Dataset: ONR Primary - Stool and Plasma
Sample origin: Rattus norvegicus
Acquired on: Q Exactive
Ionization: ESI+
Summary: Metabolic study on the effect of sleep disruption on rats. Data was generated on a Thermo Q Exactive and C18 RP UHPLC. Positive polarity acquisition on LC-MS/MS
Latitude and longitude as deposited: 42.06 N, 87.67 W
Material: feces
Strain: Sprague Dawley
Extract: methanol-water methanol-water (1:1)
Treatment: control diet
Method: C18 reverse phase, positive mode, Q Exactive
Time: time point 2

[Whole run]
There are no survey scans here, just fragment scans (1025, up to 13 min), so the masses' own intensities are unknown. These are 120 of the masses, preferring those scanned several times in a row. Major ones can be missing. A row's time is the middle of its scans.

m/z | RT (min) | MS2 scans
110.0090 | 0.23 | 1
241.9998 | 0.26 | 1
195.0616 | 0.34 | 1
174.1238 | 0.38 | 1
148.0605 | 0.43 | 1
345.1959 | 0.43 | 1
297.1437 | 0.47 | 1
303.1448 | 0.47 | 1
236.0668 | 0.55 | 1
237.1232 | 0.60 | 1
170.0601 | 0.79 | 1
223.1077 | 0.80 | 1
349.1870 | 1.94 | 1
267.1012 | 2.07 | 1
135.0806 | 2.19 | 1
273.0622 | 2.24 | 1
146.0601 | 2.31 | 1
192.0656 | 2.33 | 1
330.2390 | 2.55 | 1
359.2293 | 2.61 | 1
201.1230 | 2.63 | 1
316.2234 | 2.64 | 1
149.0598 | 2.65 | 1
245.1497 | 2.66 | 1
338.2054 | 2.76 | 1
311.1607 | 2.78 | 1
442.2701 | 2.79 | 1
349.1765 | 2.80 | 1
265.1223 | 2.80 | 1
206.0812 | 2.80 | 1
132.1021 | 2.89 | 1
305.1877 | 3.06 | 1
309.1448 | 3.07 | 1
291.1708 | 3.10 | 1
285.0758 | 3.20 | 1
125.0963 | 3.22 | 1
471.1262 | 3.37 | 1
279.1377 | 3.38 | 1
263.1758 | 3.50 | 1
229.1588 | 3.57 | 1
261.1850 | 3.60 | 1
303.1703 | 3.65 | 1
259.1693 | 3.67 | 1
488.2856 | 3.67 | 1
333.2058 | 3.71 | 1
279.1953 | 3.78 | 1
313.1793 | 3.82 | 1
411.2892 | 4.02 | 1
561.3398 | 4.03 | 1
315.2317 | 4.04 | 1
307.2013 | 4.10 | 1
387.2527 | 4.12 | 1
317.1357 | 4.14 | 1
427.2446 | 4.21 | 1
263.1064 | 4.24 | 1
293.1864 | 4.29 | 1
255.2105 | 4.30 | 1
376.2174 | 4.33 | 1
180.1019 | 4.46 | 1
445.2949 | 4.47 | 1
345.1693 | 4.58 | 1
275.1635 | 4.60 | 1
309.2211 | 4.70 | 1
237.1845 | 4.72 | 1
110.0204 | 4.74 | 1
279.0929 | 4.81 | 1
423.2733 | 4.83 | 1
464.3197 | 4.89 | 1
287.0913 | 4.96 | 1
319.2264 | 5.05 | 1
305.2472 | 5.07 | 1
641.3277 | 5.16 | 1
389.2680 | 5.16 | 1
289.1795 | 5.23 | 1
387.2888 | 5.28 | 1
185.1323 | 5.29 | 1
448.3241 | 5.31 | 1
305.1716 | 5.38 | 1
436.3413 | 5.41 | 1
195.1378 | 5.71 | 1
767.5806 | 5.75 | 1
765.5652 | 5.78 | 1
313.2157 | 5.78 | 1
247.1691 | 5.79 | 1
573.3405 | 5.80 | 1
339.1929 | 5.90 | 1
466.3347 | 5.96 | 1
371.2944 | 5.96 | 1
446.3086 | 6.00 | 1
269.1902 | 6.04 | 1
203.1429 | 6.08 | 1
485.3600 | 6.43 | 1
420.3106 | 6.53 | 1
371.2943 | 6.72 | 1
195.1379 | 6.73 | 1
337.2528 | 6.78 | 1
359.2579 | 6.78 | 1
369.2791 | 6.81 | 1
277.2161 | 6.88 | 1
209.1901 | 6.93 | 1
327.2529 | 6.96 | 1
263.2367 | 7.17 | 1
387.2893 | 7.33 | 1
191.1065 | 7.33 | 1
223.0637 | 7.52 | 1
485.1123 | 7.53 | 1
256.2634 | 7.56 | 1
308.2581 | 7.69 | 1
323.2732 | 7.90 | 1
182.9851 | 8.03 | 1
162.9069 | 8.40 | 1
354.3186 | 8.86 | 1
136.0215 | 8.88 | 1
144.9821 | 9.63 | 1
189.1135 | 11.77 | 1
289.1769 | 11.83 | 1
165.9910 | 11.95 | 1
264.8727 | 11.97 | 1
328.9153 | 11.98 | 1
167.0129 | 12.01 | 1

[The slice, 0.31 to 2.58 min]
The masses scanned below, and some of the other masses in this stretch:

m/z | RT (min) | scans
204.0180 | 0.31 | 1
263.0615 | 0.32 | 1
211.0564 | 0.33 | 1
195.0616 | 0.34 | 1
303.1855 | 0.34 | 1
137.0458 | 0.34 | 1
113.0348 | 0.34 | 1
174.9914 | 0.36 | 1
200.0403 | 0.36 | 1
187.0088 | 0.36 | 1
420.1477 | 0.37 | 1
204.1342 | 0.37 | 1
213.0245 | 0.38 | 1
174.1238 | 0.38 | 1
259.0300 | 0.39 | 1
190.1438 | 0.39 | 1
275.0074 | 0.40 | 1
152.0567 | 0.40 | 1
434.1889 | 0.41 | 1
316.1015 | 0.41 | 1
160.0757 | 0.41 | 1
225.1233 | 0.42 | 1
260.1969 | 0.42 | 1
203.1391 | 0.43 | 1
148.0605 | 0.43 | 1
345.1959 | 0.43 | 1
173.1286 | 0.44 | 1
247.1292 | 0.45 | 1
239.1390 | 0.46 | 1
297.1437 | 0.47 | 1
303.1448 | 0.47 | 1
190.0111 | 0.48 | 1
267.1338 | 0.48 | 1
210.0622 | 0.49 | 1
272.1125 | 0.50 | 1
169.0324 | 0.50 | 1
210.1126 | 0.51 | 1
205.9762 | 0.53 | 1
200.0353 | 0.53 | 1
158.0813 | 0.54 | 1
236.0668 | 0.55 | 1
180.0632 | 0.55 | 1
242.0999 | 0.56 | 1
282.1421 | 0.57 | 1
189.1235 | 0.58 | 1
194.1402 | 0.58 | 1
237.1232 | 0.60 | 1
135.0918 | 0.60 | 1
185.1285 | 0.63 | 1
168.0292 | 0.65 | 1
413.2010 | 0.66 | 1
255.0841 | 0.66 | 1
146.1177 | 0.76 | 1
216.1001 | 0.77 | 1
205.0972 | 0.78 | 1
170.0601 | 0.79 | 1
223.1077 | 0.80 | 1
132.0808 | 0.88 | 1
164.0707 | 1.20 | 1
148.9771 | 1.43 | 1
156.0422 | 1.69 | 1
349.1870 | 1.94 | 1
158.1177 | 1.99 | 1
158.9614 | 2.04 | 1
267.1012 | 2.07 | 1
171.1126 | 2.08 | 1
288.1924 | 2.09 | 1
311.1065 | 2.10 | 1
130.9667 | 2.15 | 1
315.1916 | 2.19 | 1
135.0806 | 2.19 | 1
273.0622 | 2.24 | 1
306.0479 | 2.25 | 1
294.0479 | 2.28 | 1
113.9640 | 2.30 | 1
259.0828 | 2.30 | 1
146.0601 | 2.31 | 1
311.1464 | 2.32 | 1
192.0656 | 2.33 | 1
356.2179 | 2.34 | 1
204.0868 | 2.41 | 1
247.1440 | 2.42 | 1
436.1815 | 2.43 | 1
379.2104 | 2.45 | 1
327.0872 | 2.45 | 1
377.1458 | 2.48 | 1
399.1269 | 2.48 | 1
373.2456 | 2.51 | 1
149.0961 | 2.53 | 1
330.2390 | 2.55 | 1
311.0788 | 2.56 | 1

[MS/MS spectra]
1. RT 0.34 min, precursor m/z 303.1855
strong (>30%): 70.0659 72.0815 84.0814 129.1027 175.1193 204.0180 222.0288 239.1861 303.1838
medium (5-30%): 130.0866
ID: Fragments with one fitting formula: 130.0866 C6H12NO2+, 129.1027 C6H13N2O+, 84.0814 C5H10N+, 72.0815 C4H10N+, 70.0659 C4H8N+. Possible markers: 84.0814 (lysine or pipecolate immonium), 70.0659 (proline immonium).

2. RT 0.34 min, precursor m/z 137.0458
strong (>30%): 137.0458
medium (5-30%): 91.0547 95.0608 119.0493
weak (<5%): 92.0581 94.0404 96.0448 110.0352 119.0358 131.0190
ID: The ion is C5H5N4O+.

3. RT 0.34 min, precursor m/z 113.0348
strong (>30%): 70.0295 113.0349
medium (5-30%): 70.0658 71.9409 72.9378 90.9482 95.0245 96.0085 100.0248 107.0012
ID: Likely Uracil, O=c1cc[nH]c(=O)[nH]1 (C4H4N2O2, [M+H]+).

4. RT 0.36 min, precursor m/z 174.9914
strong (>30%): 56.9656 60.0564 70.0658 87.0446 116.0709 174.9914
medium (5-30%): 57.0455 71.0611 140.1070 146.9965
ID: Mass differences fit CO to 146.9965.

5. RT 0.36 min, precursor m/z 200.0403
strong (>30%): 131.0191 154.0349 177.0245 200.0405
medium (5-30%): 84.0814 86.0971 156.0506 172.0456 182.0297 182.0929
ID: Mass differences fit H2O to 182.0297, CO to 172.0456, CO2 to 156.0506, CH2O2 to 154.0349.

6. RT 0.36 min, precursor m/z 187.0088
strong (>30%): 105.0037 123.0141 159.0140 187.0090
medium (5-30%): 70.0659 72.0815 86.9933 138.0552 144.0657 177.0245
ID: Mass differences fit CO to 159.0140.

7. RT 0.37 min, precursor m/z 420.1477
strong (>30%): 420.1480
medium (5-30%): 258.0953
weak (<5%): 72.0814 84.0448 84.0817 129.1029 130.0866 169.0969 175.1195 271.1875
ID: Ion formula probably C15H27NNaO11+.
Peaks: 72.0814 C4H10N+; 84.0448 C4H6NO+; 84.0817 C5H10N+; 130.0866 C6H12NO2+; 258.0953 C9H17NNaO6+; 420.1480 C15H27NNaO11+ (precursor)

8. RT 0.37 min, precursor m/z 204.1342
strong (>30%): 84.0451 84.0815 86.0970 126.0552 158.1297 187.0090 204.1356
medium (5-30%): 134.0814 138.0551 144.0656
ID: C8H18N3O3+; most likely C8H17N3O3 as [M+H]+. No structure assigned.
Peaks: 84.0451 C4H6NO+; 84.0815 C5H10N+; 86.0970 C5H12N+; 126.0552 C6H8NO2+; 134.0814 C5H12NO3+ loss of C3H6N2; 144.0656 C6H10NO3+ loss of C2H8N2; 158.1297 C7H16N3O+ loss of CH2O2; 204.1356 C8H18N3O3+ (precursor)

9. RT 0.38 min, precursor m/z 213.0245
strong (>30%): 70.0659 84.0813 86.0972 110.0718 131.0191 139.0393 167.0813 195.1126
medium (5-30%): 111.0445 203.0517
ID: No annotation.

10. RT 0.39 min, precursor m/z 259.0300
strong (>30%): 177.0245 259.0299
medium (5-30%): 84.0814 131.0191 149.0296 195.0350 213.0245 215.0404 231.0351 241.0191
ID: Mass differences fit H2O to 241.0191, CO to 231.0351, CO2 to 215.0404, CH2O2 to 213.0245.

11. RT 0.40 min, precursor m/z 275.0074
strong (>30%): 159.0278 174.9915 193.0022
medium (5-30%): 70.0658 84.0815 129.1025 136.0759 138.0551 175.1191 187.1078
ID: Reads as metal adduct ion. This scan alone may not settle the call.

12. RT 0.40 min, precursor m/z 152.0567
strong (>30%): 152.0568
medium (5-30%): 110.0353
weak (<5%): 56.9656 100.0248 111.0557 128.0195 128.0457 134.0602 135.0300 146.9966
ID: The ion is C5H6N5O+. This scan alone may not settle the call.

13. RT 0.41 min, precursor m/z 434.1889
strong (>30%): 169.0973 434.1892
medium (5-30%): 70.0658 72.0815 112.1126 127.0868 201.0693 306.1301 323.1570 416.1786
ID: C17H32N5O4S2+; most likely C17H31N5O4S2 as [M+H]+. No structure assigned.
Peaks: 70.0658 C4H8N+; 72.0815 C4H10N+; 112.1126 C7H14N+; 127.0868 C6H11N2O+; 169.0973 C8H13N2O2+; 306.1301 C12H24N3O2S2+; 323.1570 C12H27N4O2S2+; 416.1786 C17H30N5O3S2+ loss of H2O; 434.1892 C17H32N5O4S2+ (precursor)

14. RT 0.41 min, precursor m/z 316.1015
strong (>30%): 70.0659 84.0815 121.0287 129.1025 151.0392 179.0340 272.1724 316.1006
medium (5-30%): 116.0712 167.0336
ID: Ion formula probably C11H19NNaO8+. This scan alone may not settle the call.
Peaks: 70.0659 C4H8N+; 84.0815 C5H10N+; 116.0712 C5H10NO2+; 121.0287 C7H5O2+; 151.0392 C8H7O3+; 167.0336 C8H7O4+; 179.0340 C9H7O4+; 316.1006 C11H19NNaO8+ (precursor)
Chance of each structure for C11H19NO8 [M+Na]+: N-Acetylmuramic Acid, CC(=O)NC1C(O)OC(CO)C(O)C1OC(C)C(=O)O: 0.27; something else: 0.73

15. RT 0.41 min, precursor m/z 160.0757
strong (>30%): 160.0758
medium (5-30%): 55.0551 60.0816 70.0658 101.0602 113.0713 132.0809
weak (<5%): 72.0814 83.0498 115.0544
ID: C10H10NO+; most likely C10H9NO as [M+H]+. No structure assigned.

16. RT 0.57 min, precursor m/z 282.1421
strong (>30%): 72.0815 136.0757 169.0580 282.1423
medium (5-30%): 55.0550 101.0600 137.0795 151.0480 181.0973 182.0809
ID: C11H21N3NaO4+; most likely C11H21N3O4 as [M+Na]+. No structure assigned. Likely class: Carboxylic acids and derivatives. Another ion of the same compound would help confirm this.
Peaks: 55.0550 C4H7+; 72.0815 C4H10N+; 101.0600 C5H9O2+; 136.0757 C8H10NO+; 151.0480 C5H8N2NaO2+; 169.0580 C5H10N2NaO3+; 181.0973 C9H13N2O2+; 182.0809 C9H12NO3+; 282.1423 C11H21N3NaO4+ (precursor)

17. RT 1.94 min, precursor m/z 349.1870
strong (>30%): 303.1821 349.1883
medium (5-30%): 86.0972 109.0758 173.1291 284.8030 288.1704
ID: Ion formula probably C17H25N4O4+.
Peaks: 86.0972 C5H12N+; 109.0758 C6H9N2+; 173.1291 C8H17N2O2+; 288.1704 C16H22N3O2+ loss of CH3NO2; 303.1821 C16H23N4O2+ loss of CH2O2; 349.1883 C17H25N4O4+ (precursor)

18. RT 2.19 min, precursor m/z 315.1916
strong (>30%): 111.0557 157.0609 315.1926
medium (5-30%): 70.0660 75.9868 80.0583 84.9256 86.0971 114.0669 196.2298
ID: Ion formula probably C15H27N2O5+. Another ion of the same compound would help confirm this.
Peaks: 70.0660 C4H8N+; 86.0971 C5H12N+; 111.0557 C5H7N2O+; 157.0609 C6H9N2O3+; 315.1926 C15H27N2O5+ (precursor)

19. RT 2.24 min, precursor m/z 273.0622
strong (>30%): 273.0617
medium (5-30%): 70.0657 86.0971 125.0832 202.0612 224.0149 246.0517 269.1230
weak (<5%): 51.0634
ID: Ion formula probably C12H9N4O4+. This scan alone may not settle the call.

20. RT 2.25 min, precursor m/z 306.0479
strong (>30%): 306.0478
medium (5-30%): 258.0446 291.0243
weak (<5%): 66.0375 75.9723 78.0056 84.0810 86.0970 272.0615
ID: Mass differences fit H2S to 272.0615, CH4S to 258.0446. Fragments with one fitting formula: 86.0970 C5H12N+, 84.0810 C5H10N+. Possible markers: 86.0970 (leucine or isoleucine immonium), 84.0810 (lysine or pipecolate immonium).

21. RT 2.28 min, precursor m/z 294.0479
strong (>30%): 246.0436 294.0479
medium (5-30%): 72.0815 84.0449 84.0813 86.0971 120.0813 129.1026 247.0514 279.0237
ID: Fragments with one fitting formula: 129.1026 C6H13N2O+, 86.0971 C5H12N+, 84.0813 C5H10N+, 84.0449 C4H6NO+, 72.0815 C4H10N+. Possible markers: 86.0971 (leucine or isoleucine immonium), 84.0813 (lysine or pipecolate immonium), 84.0449 (glutamate or glutamine fragment).

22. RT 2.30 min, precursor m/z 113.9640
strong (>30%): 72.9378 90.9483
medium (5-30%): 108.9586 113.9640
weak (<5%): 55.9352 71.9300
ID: Likely iron adduct ion: FeC2H4NO+.

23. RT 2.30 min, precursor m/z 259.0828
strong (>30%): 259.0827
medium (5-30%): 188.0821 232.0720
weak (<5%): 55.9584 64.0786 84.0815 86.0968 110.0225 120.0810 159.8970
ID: C12H11N4O3+; most likely C12H10N4O3 as [M+H]+. No structure assigned. This scan alone may not settle the call.
Peaks: 188.0821 C10H10N3O+ loss of C2HNO2; 232.0720 C11H10N3O3+ loss of HCN; 259.0827 C12H11N4O3+ (precursor)
Chance of each structure for C12H10N4O3 [M+H]+: 8-methoxy-7-methyl-1H-benzo[g]pteridine-2,4-dione, COc1cc2nc3[nH]c(=O)[nH]c(=O)c3nc2cc1C: 0.09; 11-hydroxylumichrome, Cc1cc2nc3[nH]c(=O)[nH]c(=O)c3nc2cc1CO: 0.06; something else: 0.85

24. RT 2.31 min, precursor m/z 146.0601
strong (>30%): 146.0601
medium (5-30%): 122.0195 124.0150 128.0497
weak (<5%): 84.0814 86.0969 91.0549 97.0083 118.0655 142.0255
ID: The ion is C9H8NO+. Possibly formed in the source.

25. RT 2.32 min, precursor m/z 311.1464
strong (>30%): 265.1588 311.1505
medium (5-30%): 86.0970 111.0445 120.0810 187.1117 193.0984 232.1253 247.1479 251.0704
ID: Fragments with one fitting formula: 120.0810 C8H10N+, 111.0445 C6H7O2+, 86.0970 C5H12N+. Possible markers: 120.0810 (phenylalanine immonium), 86.0970 (leucine or isoleucine immonium).

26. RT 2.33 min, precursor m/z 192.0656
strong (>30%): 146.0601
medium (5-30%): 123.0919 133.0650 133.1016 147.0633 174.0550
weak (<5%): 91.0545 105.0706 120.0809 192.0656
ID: Likely (2-oxo-2,3-dihydro-1H-indol-3-yl)acetic acid, O=C(O)CC1C(O)=Nc2ccccc21 (C10H9NO3, [M+H]+).
Peaks: 105.0706 C8H9+ loss of C2HNO3; 120.0809 C8H10N+ loss of C2O3; 133.0650 C9H9O+ loss of CHNO2; 146.0601 C9H8NO+ loss of CH2O2; 174.0550 C10H8NO2+ loss of H2O; 192.0656 C10H10NO3+ (precursor)
Chance of each structure for C10H9NO3 [M+H]+: (2-oxo-2,3-dihydro-1H-indol-3-yl)acetic acid, O=C(O)CC1C(O)=Nc2ccccc21: 0.73; 4-hydroxy-1,2-dihydroquinoline-2-carboxylic acid, O=C(O)C1C=C(O)c2ccccc2N1: 0.03; something else: 0.24

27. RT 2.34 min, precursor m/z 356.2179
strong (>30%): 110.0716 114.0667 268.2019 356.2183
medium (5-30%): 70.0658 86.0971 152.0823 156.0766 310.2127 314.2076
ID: Likely N(alpha)-acetyl-N(tele)-(1,4-dihydroxynonan-3-yl)-histidine, CCCCCC(O)C(CCO)n1cnc(CC(NC(C)=O)C(=O)O)c1 (C17H29N3O5, [M+H]+). Likely class: Carboxylic acids and derivatives.
Peaks: 70.0658 C4H8N+; 86.0971 C5H12N+; 110.0716 C5H8N3+ histidine immonium; 114.0667 C4H8N3O+; 152.0823 C7H10N3O+; 156.0766 C6H10N3O2+; 268.2019 C14H26N3O2+ loss of C3H4O3; 310.2127 C16H28N3O3+ loss of CH2O2; 314.2076 C15H28N3O4+ loss of C2H2O; 356.2183 C17H30N3O5+ (precursor)
Chance of each structure for C17H29N3O5 [M+H]+: N(alpha)-acetyl-N(tele)-(1,4-dihydroxynonan-3-yl)-histidine, CCCCCC(O)C(CCO)n1cnc(CC(NC(C)=O)C(=O)O)c1: 0.74; something else: 0.26

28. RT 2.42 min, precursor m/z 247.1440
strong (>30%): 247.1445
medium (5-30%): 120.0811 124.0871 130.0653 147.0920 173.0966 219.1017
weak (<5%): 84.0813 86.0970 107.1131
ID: Ion formula probably C14H19N2O2+.
Peaks: 84.0813 C5H10N+; 86.0970 C5H12N+; 120.0811 C8H10N+; 130.0653 C9H8N+; 147.0920 C9H11N2+; 173.0966 C12H13O+ loss of C2H6N2O; 247.1445 C14H19N2O2+ (precursor)

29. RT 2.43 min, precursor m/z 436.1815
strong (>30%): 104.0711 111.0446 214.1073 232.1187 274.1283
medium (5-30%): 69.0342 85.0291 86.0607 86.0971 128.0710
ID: Ion formula probably C18H30NO11+.
Peaks: 69.0342 C4H5O+; 85.0291 C4H5O2+; 86.0607 C4H8NO+; 86.0971 C5H12N+; 104.0711 C4H10NO2+; 111.0446 C6H7O2+; 128.0710 C6H10NO2+; 214.1073 C10H16NO4+; 232.1187 C10H18NO5+; 274.1283 C12H20NO6+

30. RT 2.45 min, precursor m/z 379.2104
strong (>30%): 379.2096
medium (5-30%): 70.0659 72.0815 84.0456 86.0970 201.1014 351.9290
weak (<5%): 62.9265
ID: Fragments with one fitting formula: 86.0970 C5H12N+, 72.0815 C4H10N+. Possible markers: 86.0970 (leucine or isoleucine immonium).

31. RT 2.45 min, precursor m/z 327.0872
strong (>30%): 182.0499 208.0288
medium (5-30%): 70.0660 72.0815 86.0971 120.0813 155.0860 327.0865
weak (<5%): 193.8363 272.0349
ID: Tentatively CSc1nc(NC(=O)NC(C(=O)O)C(C)O)c2[nH]cnc2n1 (C11H14N6O4S, [M+H]+).
Peaks: 70.0660 C4H8N+; 72.0815 C4H10N+; 86.0971 C5H12N+; 120.0813 C8H10N+; 182.0499 C6H8N5S+; 208.0288 C7H6N5OS+; 327.0865 C11H15N6O4S+ (precursor)
Chance of each structure for C11H14N6O4S [M+H]+: CSc1nc(NC(=O)NC(C(=O)O)C(C)O)c2[nH]cnc2n1: 0.56; something else: 0.44

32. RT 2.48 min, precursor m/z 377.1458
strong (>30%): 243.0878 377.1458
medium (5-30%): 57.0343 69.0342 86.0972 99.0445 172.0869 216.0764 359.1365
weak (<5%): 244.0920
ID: [M+H]+, C17H20N4O6, Cc1cc2nc3c(=O)[nH]c(=O)nc-3n(CC(O)C(O)C(O)CO)c2cc1C, Riboflavin [level 2] A positional isomer or stereoisomer could give the same spectrum.
Peaks: 57.0343 C3H5O+; 69.0342 C4H5O+; 99.0445 C5H7O2+; 172.0869 C10H10N3+; 216.0764 C11H10N3O2+; 359.1365 C17H19N4O5+ loss of H2O; 377.1458 C17H21N4O6+ (precursor)

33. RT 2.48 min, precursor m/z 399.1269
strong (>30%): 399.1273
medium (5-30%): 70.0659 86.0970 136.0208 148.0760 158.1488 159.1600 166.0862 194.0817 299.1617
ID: Comes out with scan 32, and the two masses fit one molecule, C17H20N4O6, as [M+H]+ there and [M+Na]+ here. Likely Riboflavin, Cc1cc2nc3c(=O)[nH]c(=O)nc-3n(CC(O)C(O)C(O)CO)c2cc1C (C17H20N4O6, [M+Na]+). This scan alone may not settle the call.
Peaks: 70.0659 C4H8N+; 86.0970 C5H12N+; 148.0760 C9H10NO+; 166.0862 C9H12NO2+; 194.0817 C10H12NO3+; 399.1273 C17H20N4NaO6+ (precursor)
Chance of each structure for C17H20N4O6 [M+Na]+: Riboflavin, Cc1cc2nc3c(=O)[nH]c(=O)nc-3n(CC(O)C(O)C(O)CO)c2cc1C: 0.77; something else: 0.23

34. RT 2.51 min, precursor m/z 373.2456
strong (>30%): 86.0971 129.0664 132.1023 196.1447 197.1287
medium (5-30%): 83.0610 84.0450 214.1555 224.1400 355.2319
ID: C17H33N4O5+; most likely C17H32N4O5 as [M+H]+. No structure assigned.
Peaks: 83.0610 C4H7N2+; 84.0450 C4H6NO+; 86.0971 C5H12N+; 129.0664 C5H9N2O2+; 132.1023 C6H14NO2+; 196.1447 C10H18N3O+; 197.1287 C10H17N2O2+; 214.1555 C10H20N3O2+; 224.1400 C11H18N3O2+
Chance of each structure for C17H32N4O5 [M+H]+: Gln-Ile-Leu, CCC(C)C(NC(=O)C(N)CCC(N)=O)C(=O)NC(CC(C)C)C(=O)O: 0.08; Gln-Leu-Ile, CCC(C)C(NC(=O)C(CC(C)C)NC(=O)C(N)CCC(N)=O)C(=O)O: 0.05; Gln-Leu-Leu, CC(C)CC(NC(=O)C(CC(C)C)NC(=O)C(N)CCC(N)=O)C(=O)O: 0.05; something else: 0.82

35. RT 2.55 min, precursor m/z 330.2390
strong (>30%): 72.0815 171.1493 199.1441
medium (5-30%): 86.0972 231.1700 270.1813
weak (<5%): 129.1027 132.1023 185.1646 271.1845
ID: C16H32N3O4+; most likely C16H31N3O4 as [M+H]+. No structure assigned.
Peaks: 72.0815 C4H10N+; 86.0972 C5H12N+; 171.1493 C9H19N2O+; 199.1441 C10H19N2O2+; 231.1700 C11H23N2O3+ loss of C5H9NO; 270.1813 C13H24N3O3+ loss of C3H8O
Chance of each structure for C16H31N3O4 [M+H]+: Val-Val-Leu, CC(C)CC(NC(=O)C(NC(=O)C(N)C(C)C)C(C)C)C(=O)O: 0.29; Val-Val-Ile, CCC(C)C(NC(=O)C(NC(=O)C(N)C(C)C)C(C)C)C(=O)O: 0.18; something else: 0.53

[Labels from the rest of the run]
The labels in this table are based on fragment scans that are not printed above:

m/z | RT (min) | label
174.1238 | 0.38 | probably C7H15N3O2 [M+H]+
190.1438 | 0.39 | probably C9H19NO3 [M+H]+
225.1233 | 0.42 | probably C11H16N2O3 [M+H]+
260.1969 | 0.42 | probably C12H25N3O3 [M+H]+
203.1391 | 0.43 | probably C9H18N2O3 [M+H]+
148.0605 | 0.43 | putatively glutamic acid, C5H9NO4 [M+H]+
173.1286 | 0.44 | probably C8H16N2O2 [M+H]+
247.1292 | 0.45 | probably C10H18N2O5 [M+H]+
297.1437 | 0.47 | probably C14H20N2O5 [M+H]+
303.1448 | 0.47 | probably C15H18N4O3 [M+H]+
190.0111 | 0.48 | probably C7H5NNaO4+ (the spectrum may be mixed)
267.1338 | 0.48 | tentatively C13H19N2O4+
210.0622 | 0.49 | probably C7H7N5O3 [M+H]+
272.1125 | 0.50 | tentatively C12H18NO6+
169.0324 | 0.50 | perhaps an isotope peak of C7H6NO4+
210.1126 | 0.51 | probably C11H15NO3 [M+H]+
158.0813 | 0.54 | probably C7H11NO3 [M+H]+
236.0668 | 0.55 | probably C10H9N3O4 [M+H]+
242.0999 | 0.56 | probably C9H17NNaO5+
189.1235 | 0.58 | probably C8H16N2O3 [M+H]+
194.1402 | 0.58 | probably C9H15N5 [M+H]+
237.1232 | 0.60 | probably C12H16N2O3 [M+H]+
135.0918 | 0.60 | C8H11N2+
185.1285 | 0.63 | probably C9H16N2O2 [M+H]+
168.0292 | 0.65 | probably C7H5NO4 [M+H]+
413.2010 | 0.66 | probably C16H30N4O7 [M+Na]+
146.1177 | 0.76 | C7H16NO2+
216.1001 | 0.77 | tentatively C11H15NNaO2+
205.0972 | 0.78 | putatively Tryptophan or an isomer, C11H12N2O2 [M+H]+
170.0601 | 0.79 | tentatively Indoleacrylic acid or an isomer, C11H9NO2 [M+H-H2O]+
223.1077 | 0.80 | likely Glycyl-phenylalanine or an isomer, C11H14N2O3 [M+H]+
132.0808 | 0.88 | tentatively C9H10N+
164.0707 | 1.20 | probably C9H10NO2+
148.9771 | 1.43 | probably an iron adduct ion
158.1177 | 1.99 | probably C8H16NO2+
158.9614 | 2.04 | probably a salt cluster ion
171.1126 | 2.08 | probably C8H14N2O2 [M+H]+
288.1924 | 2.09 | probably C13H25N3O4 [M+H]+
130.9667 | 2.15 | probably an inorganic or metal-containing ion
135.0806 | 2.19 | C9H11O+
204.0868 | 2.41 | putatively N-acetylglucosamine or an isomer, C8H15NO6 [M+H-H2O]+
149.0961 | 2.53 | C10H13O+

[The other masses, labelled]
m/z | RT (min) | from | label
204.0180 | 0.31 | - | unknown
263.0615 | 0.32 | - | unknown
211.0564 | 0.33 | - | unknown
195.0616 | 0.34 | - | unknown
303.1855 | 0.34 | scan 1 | unknown
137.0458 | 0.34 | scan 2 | probably C5H5N4O+
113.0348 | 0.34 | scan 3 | likely Uracil, C4H4N2O2 [M+H]+
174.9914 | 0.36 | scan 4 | unknown
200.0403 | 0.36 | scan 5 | unknown
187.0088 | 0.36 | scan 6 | unknown
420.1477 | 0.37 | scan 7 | tentatively C15H27NNaO11+
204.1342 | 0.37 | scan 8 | probably C8H17N3O3 [M+H]+
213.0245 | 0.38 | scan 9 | unknown
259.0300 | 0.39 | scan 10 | unknown
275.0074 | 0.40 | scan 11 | probably a metal adduct ion
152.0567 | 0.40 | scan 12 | probably C5H6N5O+
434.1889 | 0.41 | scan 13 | probably C17H31N5O4S2 [M+H]+
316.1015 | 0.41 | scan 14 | tentatively C11H19NNaO8+
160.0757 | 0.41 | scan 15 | probably C10H9NO [M+H]+
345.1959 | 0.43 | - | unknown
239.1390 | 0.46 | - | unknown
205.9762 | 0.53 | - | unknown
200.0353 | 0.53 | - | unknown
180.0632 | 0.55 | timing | probably [M+Na]+ of the molecule that gives 158.0813 (C7H11NO3)
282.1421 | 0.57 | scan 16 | probably C11H21N3O4 [M+Na]+
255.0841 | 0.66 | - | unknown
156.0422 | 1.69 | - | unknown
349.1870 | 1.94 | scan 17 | tentatively C17H25N4O4+
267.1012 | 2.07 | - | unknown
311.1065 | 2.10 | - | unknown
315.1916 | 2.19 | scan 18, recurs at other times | tentatively C15H27N2O5+ (perhaps background, or a peak's tail)
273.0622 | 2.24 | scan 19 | tentatively C12H9N4O4+
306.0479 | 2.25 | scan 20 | unknown
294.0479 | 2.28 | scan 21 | unknown
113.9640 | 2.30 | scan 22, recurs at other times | probably an iron adduct ion (perhaps background, or a peak's tail)
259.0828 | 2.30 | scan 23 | probably C12H10N4O3 [M+H]+
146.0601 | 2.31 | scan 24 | probably C9H8NO+
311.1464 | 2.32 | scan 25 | unknown
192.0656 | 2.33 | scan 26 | likely (2-oxo-2,3-dihydro-1H-indol-3-yl)acetic acid, C10H9NO3 [M+H]+
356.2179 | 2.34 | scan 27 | likely N(alpha)-acetyl-N(tele)-(1,4-dihydroxynonan-3-yl)-histidine, C17H29N3O5 [M+H]+
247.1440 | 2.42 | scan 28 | tentatively C14H19N2O2+
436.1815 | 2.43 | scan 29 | tentatively C18H30NO11+
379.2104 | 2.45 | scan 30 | unknown
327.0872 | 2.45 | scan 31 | tentatively CSc1nc(NC(=O)NC(C(=O)O)C(C)O)c2[nH]cnc2n1, C11H14N6O4S [M+H]+
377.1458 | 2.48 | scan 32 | putatively Riboflavin, C17H20N4O6 [M+H]+
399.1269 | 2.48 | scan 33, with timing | probably [M+Na]+ of the molecule that gives 377.1458 (putatively Riboflavin)
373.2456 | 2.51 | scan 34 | probably C17H32N4O5 [M+H]+
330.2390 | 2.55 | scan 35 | probably C16H31N3O4 [M+H]+
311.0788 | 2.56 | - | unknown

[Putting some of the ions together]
- At 0.54 min, 2 masses probably come from one molecule, C7H11NO3: 158.0813 [M+H]+ and 180.0632 [M+Na]+.
- At 2.48 min, 2 masses probably come from one molecule, putatively Riboflavin (C17H20N4O6): 377.1458 [M+H]+ and 399.1269 [M+Na]+.